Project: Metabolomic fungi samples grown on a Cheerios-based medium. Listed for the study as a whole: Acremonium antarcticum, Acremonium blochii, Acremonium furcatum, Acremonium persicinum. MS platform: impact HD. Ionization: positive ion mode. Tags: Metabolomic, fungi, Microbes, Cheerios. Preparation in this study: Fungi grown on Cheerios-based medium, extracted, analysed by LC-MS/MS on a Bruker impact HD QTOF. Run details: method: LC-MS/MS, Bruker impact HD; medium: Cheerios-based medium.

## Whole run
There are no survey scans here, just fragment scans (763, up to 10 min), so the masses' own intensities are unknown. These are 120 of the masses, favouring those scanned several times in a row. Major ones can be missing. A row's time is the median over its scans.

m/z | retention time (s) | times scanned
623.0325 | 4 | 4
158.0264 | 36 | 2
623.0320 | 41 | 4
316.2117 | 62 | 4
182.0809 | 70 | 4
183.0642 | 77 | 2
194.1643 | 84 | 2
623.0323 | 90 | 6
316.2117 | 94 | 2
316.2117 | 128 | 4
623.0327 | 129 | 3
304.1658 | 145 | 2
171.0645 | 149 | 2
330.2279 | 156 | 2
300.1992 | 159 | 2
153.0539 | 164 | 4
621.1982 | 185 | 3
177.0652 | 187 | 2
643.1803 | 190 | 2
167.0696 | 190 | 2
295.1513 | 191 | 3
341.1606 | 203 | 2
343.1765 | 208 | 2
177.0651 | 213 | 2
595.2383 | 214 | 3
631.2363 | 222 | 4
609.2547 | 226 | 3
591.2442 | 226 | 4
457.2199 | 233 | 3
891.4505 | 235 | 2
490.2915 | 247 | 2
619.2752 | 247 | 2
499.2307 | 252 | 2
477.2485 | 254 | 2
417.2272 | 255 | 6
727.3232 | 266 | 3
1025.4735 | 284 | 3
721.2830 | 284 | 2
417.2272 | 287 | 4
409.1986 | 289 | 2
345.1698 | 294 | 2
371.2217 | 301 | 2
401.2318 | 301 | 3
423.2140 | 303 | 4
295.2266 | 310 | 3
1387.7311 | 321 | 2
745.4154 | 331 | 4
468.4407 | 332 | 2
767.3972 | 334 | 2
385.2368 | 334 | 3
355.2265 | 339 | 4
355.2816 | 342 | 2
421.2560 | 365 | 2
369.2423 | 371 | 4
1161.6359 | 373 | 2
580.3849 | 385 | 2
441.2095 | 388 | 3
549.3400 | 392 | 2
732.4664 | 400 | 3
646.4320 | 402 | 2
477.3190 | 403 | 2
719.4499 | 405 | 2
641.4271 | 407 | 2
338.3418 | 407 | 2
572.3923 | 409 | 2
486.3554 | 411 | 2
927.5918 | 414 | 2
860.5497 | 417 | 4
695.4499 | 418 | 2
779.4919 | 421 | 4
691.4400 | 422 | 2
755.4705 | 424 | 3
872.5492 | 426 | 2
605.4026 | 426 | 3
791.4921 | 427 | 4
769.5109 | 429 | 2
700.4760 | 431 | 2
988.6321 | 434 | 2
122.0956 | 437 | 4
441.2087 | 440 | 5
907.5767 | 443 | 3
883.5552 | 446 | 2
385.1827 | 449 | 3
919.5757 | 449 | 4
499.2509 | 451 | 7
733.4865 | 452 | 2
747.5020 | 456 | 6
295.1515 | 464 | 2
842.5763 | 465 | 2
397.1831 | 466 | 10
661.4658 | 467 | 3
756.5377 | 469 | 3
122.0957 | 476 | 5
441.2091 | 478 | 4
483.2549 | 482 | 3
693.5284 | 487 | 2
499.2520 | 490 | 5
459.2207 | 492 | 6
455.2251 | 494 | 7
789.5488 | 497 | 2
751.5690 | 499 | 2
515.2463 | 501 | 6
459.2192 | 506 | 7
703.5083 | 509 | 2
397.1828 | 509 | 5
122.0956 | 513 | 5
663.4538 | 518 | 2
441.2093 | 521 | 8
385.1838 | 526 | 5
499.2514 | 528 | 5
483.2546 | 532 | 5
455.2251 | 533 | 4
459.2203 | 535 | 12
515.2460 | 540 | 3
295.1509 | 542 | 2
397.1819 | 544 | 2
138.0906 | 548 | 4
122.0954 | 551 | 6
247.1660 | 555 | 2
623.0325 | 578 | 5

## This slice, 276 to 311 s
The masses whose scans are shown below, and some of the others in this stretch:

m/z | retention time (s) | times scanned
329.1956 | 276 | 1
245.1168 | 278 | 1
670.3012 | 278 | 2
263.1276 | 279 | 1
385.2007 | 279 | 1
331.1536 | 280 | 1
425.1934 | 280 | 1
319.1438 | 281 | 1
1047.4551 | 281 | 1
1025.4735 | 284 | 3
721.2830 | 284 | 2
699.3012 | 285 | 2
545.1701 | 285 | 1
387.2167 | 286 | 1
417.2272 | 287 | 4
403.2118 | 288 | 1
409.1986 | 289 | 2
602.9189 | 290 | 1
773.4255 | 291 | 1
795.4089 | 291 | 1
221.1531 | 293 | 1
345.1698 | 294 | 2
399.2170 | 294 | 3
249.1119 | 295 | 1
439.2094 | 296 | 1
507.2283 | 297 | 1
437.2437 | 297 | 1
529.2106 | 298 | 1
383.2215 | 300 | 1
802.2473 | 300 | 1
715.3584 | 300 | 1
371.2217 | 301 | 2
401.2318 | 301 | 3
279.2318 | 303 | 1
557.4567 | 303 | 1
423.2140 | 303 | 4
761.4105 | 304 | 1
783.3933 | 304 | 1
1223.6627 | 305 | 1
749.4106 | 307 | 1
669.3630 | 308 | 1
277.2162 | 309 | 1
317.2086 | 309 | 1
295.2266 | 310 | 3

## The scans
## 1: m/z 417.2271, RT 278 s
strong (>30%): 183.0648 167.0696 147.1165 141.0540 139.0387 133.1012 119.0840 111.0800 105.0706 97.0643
Likely formula C24H32O6 ([M+H]+, ion C24H33O6+).
Fragment ions:
m/z 97.0643 C6H9O+
m/z 111.0800 C7H11O+
m/z 133.1012 C10H13+
m/z 139.0387 C7H7O3+
m/z 141.0540 C7H9O3+
m/z 147.1165 C11H15+
m/z 167.0696 C9H11O3+
m/z 183.0648 C9H11O4+
Structure candidates, most likely first:
Verrucosidin, COc1c(C)c(C2(C)OC2C(C)=CC(C)=CC2(C)OC(C)C3(C)OC23)oc(=O)c1C as [M+H]+ (0.31)
Verrucosidinol, COc1c(C)c(C(C)(O)C(O)C(C)=CC(C)=CC2(C)OC(C)C3(C)OC23)oc(=O)c1C as [M+H-H2O]+ (0.09)
Penicyrone B, COc1c(C)c(C(C)(O)C=C(C)C(O)C(C)=CC2(C)OC(C)C3(C)OC23)oc(=O)c1C as [M+H-H2O]+ (0.09)
Methyl norpenicyrone, COc1cc(=O)oc(C(C)(O)C=C(C)C(OC)C(C)=CC2(C)OC(C)C3(C)OC23)c1C as [M+H-H2O]+ (0.08)
none of these (0.43)

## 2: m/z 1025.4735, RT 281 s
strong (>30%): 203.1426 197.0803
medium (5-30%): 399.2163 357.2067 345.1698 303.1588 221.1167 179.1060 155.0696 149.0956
By mass alone: 155.0696 C8H11O3+, 149.0956 C10H13O+.

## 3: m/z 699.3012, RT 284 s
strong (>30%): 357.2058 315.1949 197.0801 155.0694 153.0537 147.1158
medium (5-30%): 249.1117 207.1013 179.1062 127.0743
By mass alone: 155.0694 C8H11O3+, 153.0537 C8H9O3+, 147.1158 C11H15+.

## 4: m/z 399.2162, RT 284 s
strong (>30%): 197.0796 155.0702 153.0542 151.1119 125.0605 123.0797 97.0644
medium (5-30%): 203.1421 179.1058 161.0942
Composition C24H31O5+; not identified further.
Fragment ions:
m/z 97.0644 C6H9O+
m/z 151.1119 C10H15O+
m/z 153.0542 C8H9O3+
m/z 155.0702 C8H11O3+
m/z 179.1058 C11H15O2+
m/z 203.1421 C14H19O+ (C10H12O4 lost)

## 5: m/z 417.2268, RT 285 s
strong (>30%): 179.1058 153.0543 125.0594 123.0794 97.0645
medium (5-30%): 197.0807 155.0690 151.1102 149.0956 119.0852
Likely formula C24H32O6 ([M+H]+, ion C24H33O6+).
Fragment ions:
m/z 97.0645 C6H9O+
m/z 119.0852 C9H11+
m/z 125.0594 C7H9O2+
m/z 149.0956 C10H13O+
m/z 153.0543 C8H9O3+
m/z 155.0690 C8H11O3+
m/z 179.1058 C11H15O2+
Structure candidates, most likely first:
Verrucosidin, COc1c(C)c(C2(C)OC2C(C)=CC(C)=CC2(C)OC(C)C3(C)OC23)oc(=O)c1C as [M+H]+ (0.14)
Penicyrone B, COc1c(C)c(C(C)(O)C=C(C)C(O)C(C)=CC2(C)OC(C)C3(C)OC23)oc(=O)c1C as [M+H-H2O]+ (0.12)
COc1c(C)c(C(C)=CC2(C)OC2C(C)=CC2(C)OC(C)C3(C)OC23)oc(=O)c1C as [M+H]+ (in silico) (0.04)
Verrucosidinol, COc1c(C)c(C(C)(O)C(O)C(C)=CC(C)=CC2(C)OC(C)C3(C)OC23)oc(=O)c1C as [M+H-H2O]+ (0.03)
none of these (0.67)

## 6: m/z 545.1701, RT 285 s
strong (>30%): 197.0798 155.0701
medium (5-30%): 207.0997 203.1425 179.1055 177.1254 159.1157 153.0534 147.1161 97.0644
Best formula C23H22F2N8O6 as [M+H]+; not identified further.
Fragment ions:
m/z 97.0644 C6H9O+
m/z 147.1161 C11H15+
m/z 159.1157 C12H15+
m/z 179.1055 C11H15O2+

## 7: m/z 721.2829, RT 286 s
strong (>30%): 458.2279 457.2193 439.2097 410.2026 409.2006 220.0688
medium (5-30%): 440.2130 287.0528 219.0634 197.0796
No annotation.

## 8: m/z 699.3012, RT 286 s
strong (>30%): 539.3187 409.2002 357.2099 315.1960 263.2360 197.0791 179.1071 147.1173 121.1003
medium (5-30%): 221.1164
By mass alone: 121.1003 C9H13+.

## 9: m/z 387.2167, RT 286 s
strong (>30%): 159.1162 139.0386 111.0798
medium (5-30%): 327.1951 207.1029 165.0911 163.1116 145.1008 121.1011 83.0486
[M+H]+ of C23H30O5; best candidate, uncertain: Nordeoxyverrucosidin, COc1cc(=O)oc(C(C)=CC(C)=CC(C)=CC2(C)OC(C)C3(C)OC23)c1C.
Fragment ions:
m/z 83.0486 C5H7O+
m/z 111.0798 C7H11O+
m/z 121.1011 C9H13+
m/z 139.0386 C7H7O3+
m/z 145.1008 C11H13+
m/z 159.1162 C12H15+
m/z 163.1116 C11H15O+
m/z 165.0911 C10H13O2+
m/z 327.1951 C21H27O3+ (C2H4O2 lost)
Structure candidates for C23H30O5 [M+H]+, most likely first:
Nordeoxyverrucosidin, COc1cc(=O)oc(C(C)=CC(C)=CC(C)=CC2(C)OC(C)C3(C)OC23)c1C (0.55)
COc1cc(C(C)=CC(C)=CC(C)=CC2(C)OC(C)C3(C)OC23)oc(=O)c1C (in silico) (0.03)
none of these (0.42)

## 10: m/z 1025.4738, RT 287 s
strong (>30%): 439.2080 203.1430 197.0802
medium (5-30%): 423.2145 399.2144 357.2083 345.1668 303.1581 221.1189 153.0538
By mass alone: 153.0538 C8H9O3+.

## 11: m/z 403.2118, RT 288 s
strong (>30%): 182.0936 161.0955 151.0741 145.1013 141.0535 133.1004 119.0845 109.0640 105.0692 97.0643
Best ion formula, uncertain: C23H31O6+.
Fragment ions:
m/z 97.0643 C6H9O+
m/z 105.0692 C8H9+
m/z 109.0640 C7H9O+
m/z 119.0845 C9H11+
m/z 133.1004 C10H13+
m/z 141.0535 C7H9O3+
m/z 145.1013 C11H13+
m/z 151.0741 C9H11O2+
m/z 161.0955 C11H13O+
m/z 182.0936 C10H14O3+•

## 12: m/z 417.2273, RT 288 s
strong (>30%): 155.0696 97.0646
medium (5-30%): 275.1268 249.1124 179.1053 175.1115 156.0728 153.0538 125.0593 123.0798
Likely formula C24H32O6 ([M+H]+, ion C24H33O6+).
Fragment ions:
m/z 97.0646 C6H9O+
m/z 125.0593 C7H9O2+
m/z 153.0538 C8H9O3+
m/z 155.0696 C8H11O3+
m/z 175.1115 C12H15O+
m/z 179.1053 C11H15O2+
m/z 275.1268 C16H19O4+ (C8H14O2 lost)
Structure candidates, most likely first:
Verrucosidin, COc1c(C)c(C2(C)OC2C(C)=CC(C)=CC2(C)OC(C)C3(C)OC23)oc(=O)c1C as [M+H]+ (0.39)
Penicyrone B, COc1c(C)c(C(C)(O)C=C(C)C(O)C(C)=CC2(C)OC(C)C3(C)OC23)oc(=O)c1C as [M+H-H2O]+ (0.03)
none of these (0.58)

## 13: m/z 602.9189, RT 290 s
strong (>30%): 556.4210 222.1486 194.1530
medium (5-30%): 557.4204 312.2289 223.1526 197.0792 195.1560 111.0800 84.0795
By mass alone: 111.0800 C7H11O+.

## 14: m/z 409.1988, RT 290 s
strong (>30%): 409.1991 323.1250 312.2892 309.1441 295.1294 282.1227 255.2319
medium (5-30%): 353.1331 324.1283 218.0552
Appears at about the same time as scan 9, and the two masses fit one molecule, C23H30O5, as [M+H]+ there and [M+Na]+ here. So this ion is probably C23H30NaO5+.

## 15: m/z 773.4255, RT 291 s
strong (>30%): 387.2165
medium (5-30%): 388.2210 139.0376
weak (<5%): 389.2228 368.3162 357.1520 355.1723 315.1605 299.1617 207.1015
Elutes with scan 9, and the two masses fit one molecule, C23H30O5, as [M+H]+ there and [2M+H]+ here. That would make the ion C46H61O10+.

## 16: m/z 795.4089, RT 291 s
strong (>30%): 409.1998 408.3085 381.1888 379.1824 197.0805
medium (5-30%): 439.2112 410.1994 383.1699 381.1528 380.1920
Elutes with scan 9, and the two masses fit one molecule, C23H30O5, as [M+H]+ there and [2M+Na]+ here. [2M+Na]+ of C23H30O5; a weak lead is Nordeoxyverrucosidin, COc1cc(=O)oc(C(C)=CC(C)=CC(C)=CC2(C)OC(C)C3(C)OC23)c1C or something close to it. Another ion of the same compound would help confirm this.
Fragment ions:
m/z 381.1528 C19H25O8+
m/z 381.1888 C20H29O7+
m/z 409.1998 C25H29O5+

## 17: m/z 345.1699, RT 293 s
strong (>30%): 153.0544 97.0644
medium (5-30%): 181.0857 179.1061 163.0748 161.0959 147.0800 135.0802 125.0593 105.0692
Composition C20H25O5+; not identified further.
Fragment ions:
m/z 97.0644 C6H9O+
m/z 105.0692 C8H9+
m/z 125.0593 C7H9O2+
m/z 135.0802 C9H11O+
m/z 147.0800 C10H11O+ (C10H14O4 lost)
m/z 153.0544 C8H9O3+ (C12H16O2 lost)
m/z 161.0959 C11H13O+ (C9H12O4 lost)
m/z 163.0748 C10H11O2+ (C10H14O3 lost)
m/z 179.1061 C11H15O2+ (C9H10O3 lost)
m/z 181.0857 C10H13O3+ (C10H12O2 lost)

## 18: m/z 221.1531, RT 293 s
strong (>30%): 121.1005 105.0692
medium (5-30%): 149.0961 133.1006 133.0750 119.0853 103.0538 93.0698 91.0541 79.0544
Composition C14H21O2+; not identified further.
Fragment ions:
m/z 79.0544 C6H7+ (C8H14O2 lost)
m/z 91.0541 C7H7+ (C7H14O2 lost)
m/z 93.0698 C7H9+ (C7H12O2 lost)
m/z 103.0538 C8H7+ (C6H14O2 lost)
m/z 105.0692 C8H9+ (C6H12O2 lost)
m/z 119.0853 C9H11+ (C5H10O2 lost)
m/z 121.1005 C9H13+ (C5H8O2 lost)
m/z 133.1006 C10H13+ (C4H8O2 lost)
m/z 149.0961 C10H13O+ (C4H8O lost)

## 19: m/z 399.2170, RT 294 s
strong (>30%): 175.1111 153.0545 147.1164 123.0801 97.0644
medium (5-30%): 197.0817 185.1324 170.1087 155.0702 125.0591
Composition C24H31O5+; not identified further.
Fragment ions:
m/z 97.0644 C6H9O+
m/z 125.0591 C7H9O2+
m/z 147.1164 C11H15+
m/z 153.0545 C8H9O3+
m/z 155.0702 C8H11O3+
m/z 170.1087 C13H14+•
m/z 175.1111 C12H15O+
m/z 185.1324 C14H17+

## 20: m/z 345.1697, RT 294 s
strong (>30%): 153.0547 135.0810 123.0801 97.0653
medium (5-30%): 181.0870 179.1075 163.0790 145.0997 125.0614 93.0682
Unassigned.

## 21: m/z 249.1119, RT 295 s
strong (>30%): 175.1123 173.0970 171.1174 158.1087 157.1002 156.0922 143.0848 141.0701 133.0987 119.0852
Likely formula C14H16O4 ([M+H]+, ion C14H17O4+).
Fragment ions:
m/z 119.0852 C9H11+ (C5H6O4 lost)
m/z 141.0701 C11H9+ (C3H8O4 lost)
m/z 143.0848 C11H11+ (C3H6O4 lost)
m/z 156.0922 C12H12+•
m/z 157.1002 C12H13+ (C2H4O4 lost)
m/z 158.1087 C12H14+•

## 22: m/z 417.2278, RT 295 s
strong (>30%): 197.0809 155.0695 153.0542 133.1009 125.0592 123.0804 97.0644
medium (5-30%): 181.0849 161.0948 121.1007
Likely formula C24H32O6 ([M+H]+, ion C24H33O6+).
Fragment ions:
m/z 97.0644 C6H9O+
m/z 121.1007 C9H13+
m/z 125.0592 C7H9O2+
m/z 133.1009 C10H13+
m/z 153.0542 C8H9O3+
m/z 155.0695 C8H11O3+
m/z 161.0948 C11H13O+
m/z 181.0849 C10H13O3+
Structure candidates, most likely first:
Verrucosidin, COc1c(C)c(C2(C)OC2C(C)=CC(C)=CC2(C)OC(C)C3(C)OC23)oc(=O)c1C as [M+H]+ (0.15)
Penicyrone B, COc1c(C)c(C(C)(O)C=C(C)C(O)C(C)=CC2(C)OC(C)C3(C)OC23)oc(=O)c1C as [M+H-H2O]+ (0.12)
COc1c(C)c(C(C)=CC2(C)OC2C(C)=CC2(C)OC(C)C3(C)OC23)oc(=O)c1C as [M+H]+ (in silico) (0.04)
Verrucosidinol, COc1c(C)c(C(C)(O)C(O)C(C)=CC(C)=CC2(C)OC(C)C3(C)OC23)oc(=O)c1C as [M+H-H2O]+ (0.03)
none of these (0.66)

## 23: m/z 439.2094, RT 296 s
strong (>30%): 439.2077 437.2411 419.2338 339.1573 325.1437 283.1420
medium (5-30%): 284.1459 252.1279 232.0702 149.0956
Composition C24H32NaO6+; not identified further. Another ion of the same compound would help confirm this.

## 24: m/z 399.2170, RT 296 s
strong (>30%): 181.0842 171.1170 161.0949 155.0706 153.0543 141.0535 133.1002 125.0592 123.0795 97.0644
Composition C24H31O5+; not identified further.
Fragment ions:
m/z 97.0644 C6H9O+
m/z 125.0592 C7H9O2+
m/z 133.1002 C10H13+
m/z 141.0535 C7H9O3+
m/z 153.0543 C8H9O3+
m/z 155.0706 C8H11O3+
m/z 161.0949 C11H13O+
m/z 171.1170 C13H15+
Structure candidates, most likely first:
Verrucosidin, COc1c(C)c(C2(C)OC2C(C)=CC(C)=CC2(C)OC(C)C3(C)OC23)oc(=O)c1C as [M+H-H2O]+ (0.13)
Verrucosidinol, COc1c(C)c(C(C)(O)C(O)C(C)=CC(C)=CC2(C)OC(C)C3(C)OC23)oc(=O)c1C as [M+H-2H2O]+ (0.10)
Penicyrone B, COc1c(C)c(C(C)(O)C=C(C)C(O)C(C)=CC2(C)OC(C)C3(C)OC23)oc(=O)c1C as [M+H-2H2O]+ (0.10)
none of these (0.67)

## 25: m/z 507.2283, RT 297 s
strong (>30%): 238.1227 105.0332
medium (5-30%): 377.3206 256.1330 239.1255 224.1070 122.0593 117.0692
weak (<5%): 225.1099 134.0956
Putatively Asperphenamate (C32H30N2O4, [M+H]+): O=C(NC(COC(=O)C(Cc1ccccc1)NC(=O)c1ccccc1)Cc1ccccc1)c1ccccc1. Belongs to Organic acids and derivatives > Carboxylic acids and derivatives.
Fragment ions:
m/z 105.0332 C7H5O+ benzoyl
m/z 117.0692 C9H9+
m/z 122.0593 C7H8NO+
m/z 134.0956 C9H12N+
m/z 224.1070 C15H14NO+
m/z 238.1227 C16H16NO+
m/z 256.1330 C16H18NO2+

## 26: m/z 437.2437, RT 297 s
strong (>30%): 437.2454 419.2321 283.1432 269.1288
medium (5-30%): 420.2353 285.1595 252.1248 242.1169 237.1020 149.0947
Precursor loses H2O to 419.2321.

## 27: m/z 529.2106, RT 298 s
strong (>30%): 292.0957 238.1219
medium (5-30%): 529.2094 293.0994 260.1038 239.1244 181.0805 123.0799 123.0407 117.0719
Elutes with scan 25, and the two masses fit one molecule, C32H30N2O4, as [M+H]+ there and [M+Na]+ here. Likely Asperphenamate, O=C(NC(COC(=O)C(Cc1ccccc1)NC(=O)c1ccccc1)Cc1ccccc1)c1ccccc1 (C32H30N2O4, [M+Na]+).
Fragment ions:
m/z 238.1219 C16H16NO+
m/z 260.1038 C16H15NNaO+
m/z 292.0957 C18H14NO3+
m/z 529.2094 precursor
Structure candidates for C32H30N2O4 [M+Na]+, most likely first:
Asperphenamate, O=C(NC(COC(=O)C(Cc1ccccc1)NC(=O)c1ccccc1)Cc1ccccc1)c1ccccc1 (0.83)
none of these (0.17)

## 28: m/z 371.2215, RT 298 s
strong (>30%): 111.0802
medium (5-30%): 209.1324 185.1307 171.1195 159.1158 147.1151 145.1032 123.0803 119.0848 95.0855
Likely formula C23H30O4 ([M+H]+, ion C23H31O4+).
Fragment ions:
m/z 95.0855 C7H11+
m/z 111.0802 C7H11O+
m/z 119.0848 C9H11+
m/z 159.1158 C12H15+
m/z 209.1324 C16H17+ (C7H14O4 lost)

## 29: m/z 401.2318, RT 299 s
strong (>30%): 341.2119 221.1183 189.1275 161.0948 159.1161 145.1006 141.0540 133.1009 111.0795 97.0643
Likely formula C24H32O5 ([M+H]+, ion C24H33O5+).
Fragment ions:
m/z 97.0643 C6H9O+
m/z 111.0795 C7H11O+
m/z 133.1009 C10H13+
m/z 141.0540 C7H9O3+
m/z 145.1006 C11H13+
m/z 159.1161 C12H15+
m/z 161.0948 C11H13O+
m/z 189.1275 C13H17O+
Structure candidates for C24H32O5 [M+H]+, most likely first:
COC(=O)C1C=C2CC(=O)CCC2(C)C2CCC3(C)C(CCC34CCC(=O)O4)C12 (0.10)
CC(=O)C1C(O)C2=CC(=O)CCC2(C)C2CCC3(C)C(CCC34CCC(=O)O4)C12 (0.05)
CC(=O)OCC(=O)C1(O)C(C)CC2C3CCC4=CC(=O)CCC4(C)C3=CCC21C (0.03)
none of these (0.82)

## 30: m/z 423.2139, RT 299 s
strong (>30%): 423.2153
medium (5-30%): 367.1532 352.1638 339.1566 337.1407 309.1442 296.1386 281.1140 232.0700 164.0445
Appears at about the same time as scan 29, and the two masses fit one molecule, C24H32O5, as [M+H]+ there and [M+Na]+ here. Without that clue: By mass alone: 164.0445 C7H6N3O2+. Formula candidates: C22H27N6O3+ 0.18.

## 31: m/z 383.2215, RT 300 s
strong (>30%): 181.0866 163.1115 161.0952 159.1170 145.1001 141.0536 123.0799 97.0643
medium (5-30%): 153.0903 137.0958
Appears at about the same time as scan 29, and together they fit one molecule, C24H32O5, as [M+H]+ there and [M+H-H2O]+ here. So this ion is probably C24H31O4+.
Fragment ions:
m/z 97.0643 C6H9O+
m/z 137.0958 C9H13O+
m/z 141.0536 C7H9O3+
m/z 145.1001 C11H13+
m/z 153.0903 C9H13O2+
m/z 159.1170 C12H15+
m/z 161.0952 C11H13O+
m/z 163.1115 C11H15O+

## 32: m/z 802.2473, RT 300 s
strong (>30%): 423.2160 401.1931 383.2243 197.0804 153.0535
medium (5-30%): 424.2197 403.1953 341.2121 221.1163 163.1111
By mass alone: 163.1111 C11H15O+.

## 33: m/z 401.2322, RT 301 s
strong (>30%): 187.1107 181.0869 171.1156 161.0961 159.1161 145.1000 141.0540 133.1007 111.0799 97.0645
Likely formula C24H32O5 ([M+H]+, ion C24H33O5+).
Fragment ions:
m/z 97.0645 C6H9O+
m/z 111.0799 C7H11O+
m/z 133.1007 C10H13+
m/z 141.0540 C7H9O3+
m/z 145.1000 C11H13+
m/z 159.1161 C12H15+
m/z 161.0961 C11H13O+
m/z 171.1156 C13H15+
m/z 187.1107 C13H15O+
Structure candidates for C24H32O5 [M+H]+, most likely first:
COC(=O)C1C=C2CC(=O)CCC2(C)C2CCC3(C)C(CCC34CCC(=O)O4)C12 (0.10)
CC(=O)C1C(O)C2=CC(=O)CCC2(C)C2CCC3(C)C(CCC34CCC(=O)O4)C12 (0.05)
CC(=O)OCC(=O)C1(O)C(C)CC2C3CCC4=CC(=O)CCC4(C)C3=CCC21C (0.03)
none of these (0.82)

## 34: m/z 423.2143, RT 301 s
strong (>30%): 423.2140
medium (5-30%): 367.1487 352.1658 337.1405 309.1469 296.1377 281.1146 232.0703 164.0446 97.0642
Elutes with scan 29, and the two masses fit one molecule, C24H32O5, as [M+H]+ there and [M+Na]+ here. That would make the ion C24H32NaO5+.
Fragment ions:
m/z 97.0642 C6H9O+
m/z 232.0703 C11H13NaO4+•
m/z 281.1146 C16H18NaO3+ (C8H14O2 lost)
m/z 296.1377 C17H21NaO3+•
m/z 309.1469 C20H21O3+
m/z 337.1405 C19H22NaO4+ (C5H10O lost)
m/z 423.2140 precursor

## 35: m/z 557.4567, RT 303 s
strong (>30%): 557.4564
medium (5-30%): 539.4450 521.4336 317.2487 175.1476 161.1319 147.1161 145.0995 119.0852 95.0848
Best ion formula, uncertain: C36H61O4+.
Fragment ions:
m/z 95.0848 C7H11+
m/z 119.0852 C9H11+
m/z 147.1161 C11H15+
m/z 161.1319 C12H17+
m/z 175.1476 C13H19+
m/z 521.4336 C36H57O2+ (2 H2O lost)
m/z 539.4450 C36H59O3+ (H2O lost)
m/z 557.4564 precursor

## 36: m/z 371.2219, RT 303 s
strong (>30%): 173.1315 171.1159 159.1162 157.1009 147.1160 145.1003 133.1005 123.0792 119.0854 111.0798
Likely formula C23H30O4 ([M+H]+, ion C23H31O4+).
Fragment ions:
m/z 111.0798 C7H11O+
m/z 119.0854 C9H11+
m/z 133.1005 C10H13+
m/z 145.1003 C11H13+
m/z 147.1160 C11H15+
m/z 157.1009 C12H13+
m/z 159.1162 C12H15+
m/z 171.1159 C13H15+
m/z 173.1315 C13H17+ (C10H14O4 lost)

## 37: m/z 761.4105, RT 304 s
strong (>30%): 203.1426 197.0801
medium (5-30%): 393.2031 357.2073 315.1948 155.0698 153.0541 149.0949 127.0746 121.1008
By mass alone: 155.0698 C8H11O3+, 153.0541 C8H9O3+, 127.0746 C7H11O2+, 121.1008 C9H13+.

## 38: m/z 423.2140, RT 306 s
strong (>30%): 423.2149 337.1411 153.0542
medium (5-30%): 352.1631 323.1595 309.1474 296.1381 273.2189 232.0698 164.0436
Comes out with scan 29, and together they fit one molecule, C24H32O5, as [M+H]+ there and [M+Na]+ here. That would make the ion C24H32NaO5+.
Fragment ions:
m/z 153.0542 C8H9O3+
m/z 232.0698 C11H13NaO4+•
m/z 296.1381 C17H21NaO3+•
m/z 309.1474 C20H21O3+
m/z 352.1631 C20H25NaO4+•
m/z 423.2149 precursor

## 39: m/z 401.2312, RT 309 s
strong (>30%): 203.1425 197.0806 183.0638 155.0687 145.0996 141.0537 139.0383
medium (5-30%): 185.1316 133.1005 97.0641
Best ion formula, uncertain: C24H33O5+.
Fragment ions:
m/z 97.0641 C6H9O+
m/z 133.1005 C10H13+
m/z 139.0383 C7H7O3+
m/z 141.0537 C7H9O3+
m/z 183.0638 C9H11O4+
m/z 185.1316 C14H17+
m/z 203.1425 C14H19O+ (C10H14O4 lost)

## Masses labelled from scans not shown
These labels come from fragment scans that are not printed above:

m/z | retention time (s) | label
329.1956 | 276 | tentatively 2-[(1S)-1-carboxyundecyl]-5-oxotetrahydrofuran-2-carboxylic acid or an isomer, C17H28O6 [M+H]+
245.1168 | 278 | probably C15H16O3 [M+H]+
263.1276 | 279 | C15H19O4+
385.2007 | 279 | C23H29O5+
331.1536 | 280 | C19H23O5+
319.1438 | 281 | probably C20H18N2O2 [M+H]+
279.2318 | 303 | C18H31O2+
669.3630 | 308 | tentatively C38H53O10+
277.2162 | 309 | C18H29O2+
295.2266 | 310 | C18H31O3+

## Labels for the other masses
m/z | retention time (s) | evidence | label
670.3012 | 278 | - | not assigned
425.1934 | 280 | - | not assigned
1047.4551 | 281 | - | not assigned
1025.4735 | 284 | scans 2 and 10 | not assigned
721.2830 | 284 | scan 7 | not assigned
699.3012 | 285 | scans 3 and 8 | not assigned
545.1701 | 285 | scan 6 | probably C23H22F2N8O6 [M+H]+
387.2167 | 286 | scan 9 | tentatively Nordeoxyverrucosidin, C23H30O5 [M+H]+
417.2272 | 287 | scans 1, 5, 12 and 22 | probably C24H32O6 [M+H]+
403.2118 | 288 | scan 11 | tentatively C23H31O6+
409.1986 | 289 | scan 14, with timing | probably [M+Na]+ of the molecule that gives 387.2167 (tentatively Nordeoxyverrucosidin)
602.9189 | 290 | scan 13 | not assigned
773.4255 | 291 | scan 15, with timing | probably [2M+H]+ of the molecule that gives 387.2167 (tentatively Nordeoxyverrucosidin)
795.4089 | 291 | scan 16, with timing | probably [2M+Na]+ of the molecule that gives 387.2167 (tentatively Nordeoxyverrucosidin)
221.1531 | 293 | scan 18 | C14H21O2+
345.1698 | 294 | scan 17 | C20H25O5+
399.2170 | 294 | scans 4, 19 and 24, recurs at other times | C24H31O5+ (perhaps background, or a peak's tail)
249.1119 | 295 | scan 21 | probably C14H16O4 [M+H]+
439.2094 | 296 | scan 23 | probably C24H32NaO6+
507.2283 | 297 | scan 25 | putatively Asperphenamate, C32H30N2O4 [M+H]+
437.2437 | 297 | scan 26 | not assigned
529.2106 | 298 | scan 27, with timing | probably [M+Na]+ of the molecule that gives 507.2283 (putatively Asperphenamate)
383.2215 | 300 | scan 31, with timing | probably [M+H-H2O]+ of the molecule that gives 401.2318 (C24H32O5)
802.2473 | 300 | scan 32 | not assigned
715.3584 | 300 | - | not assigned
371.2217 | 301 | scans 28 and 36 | probably C23H30O4 [M+H]+
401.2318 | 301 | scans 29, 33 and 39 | probably C24H32O5 [M+H]+
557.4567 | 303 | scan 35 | tentatively C36H61O4+
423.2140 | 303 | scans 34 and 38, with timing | probably [M+Na]+ of the molecule that gives 401.2318 (C24H32O5)
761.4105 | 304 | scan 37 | not assigned
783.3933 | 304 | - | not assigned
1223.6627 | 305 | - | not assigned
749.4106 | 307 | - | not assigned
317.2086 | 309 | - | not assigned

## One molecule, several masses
- At 286 s, 4 masses probably come from one molecule, tentatively Nordeoxyverrucosidin (C23H30O5): 387.2167 [M+H]+, 409.1986 [M+Na]+, 773.4255 [2M+H]+ and 795.4089 [2M+Na]+.
- At 297 s, 2 masses probably come from one molecule, putatively Asperphenamate (C32H30N2O4): 507.2283 [M+H]+ and 529.2106 [M+Na]+.
- At 301 s, 3 masses probably come from one molecule, C24H32O5: 401.2318 [M+H]+, 423.2140 [M+Na]+ and 383.2215 [M+H-H2O]+.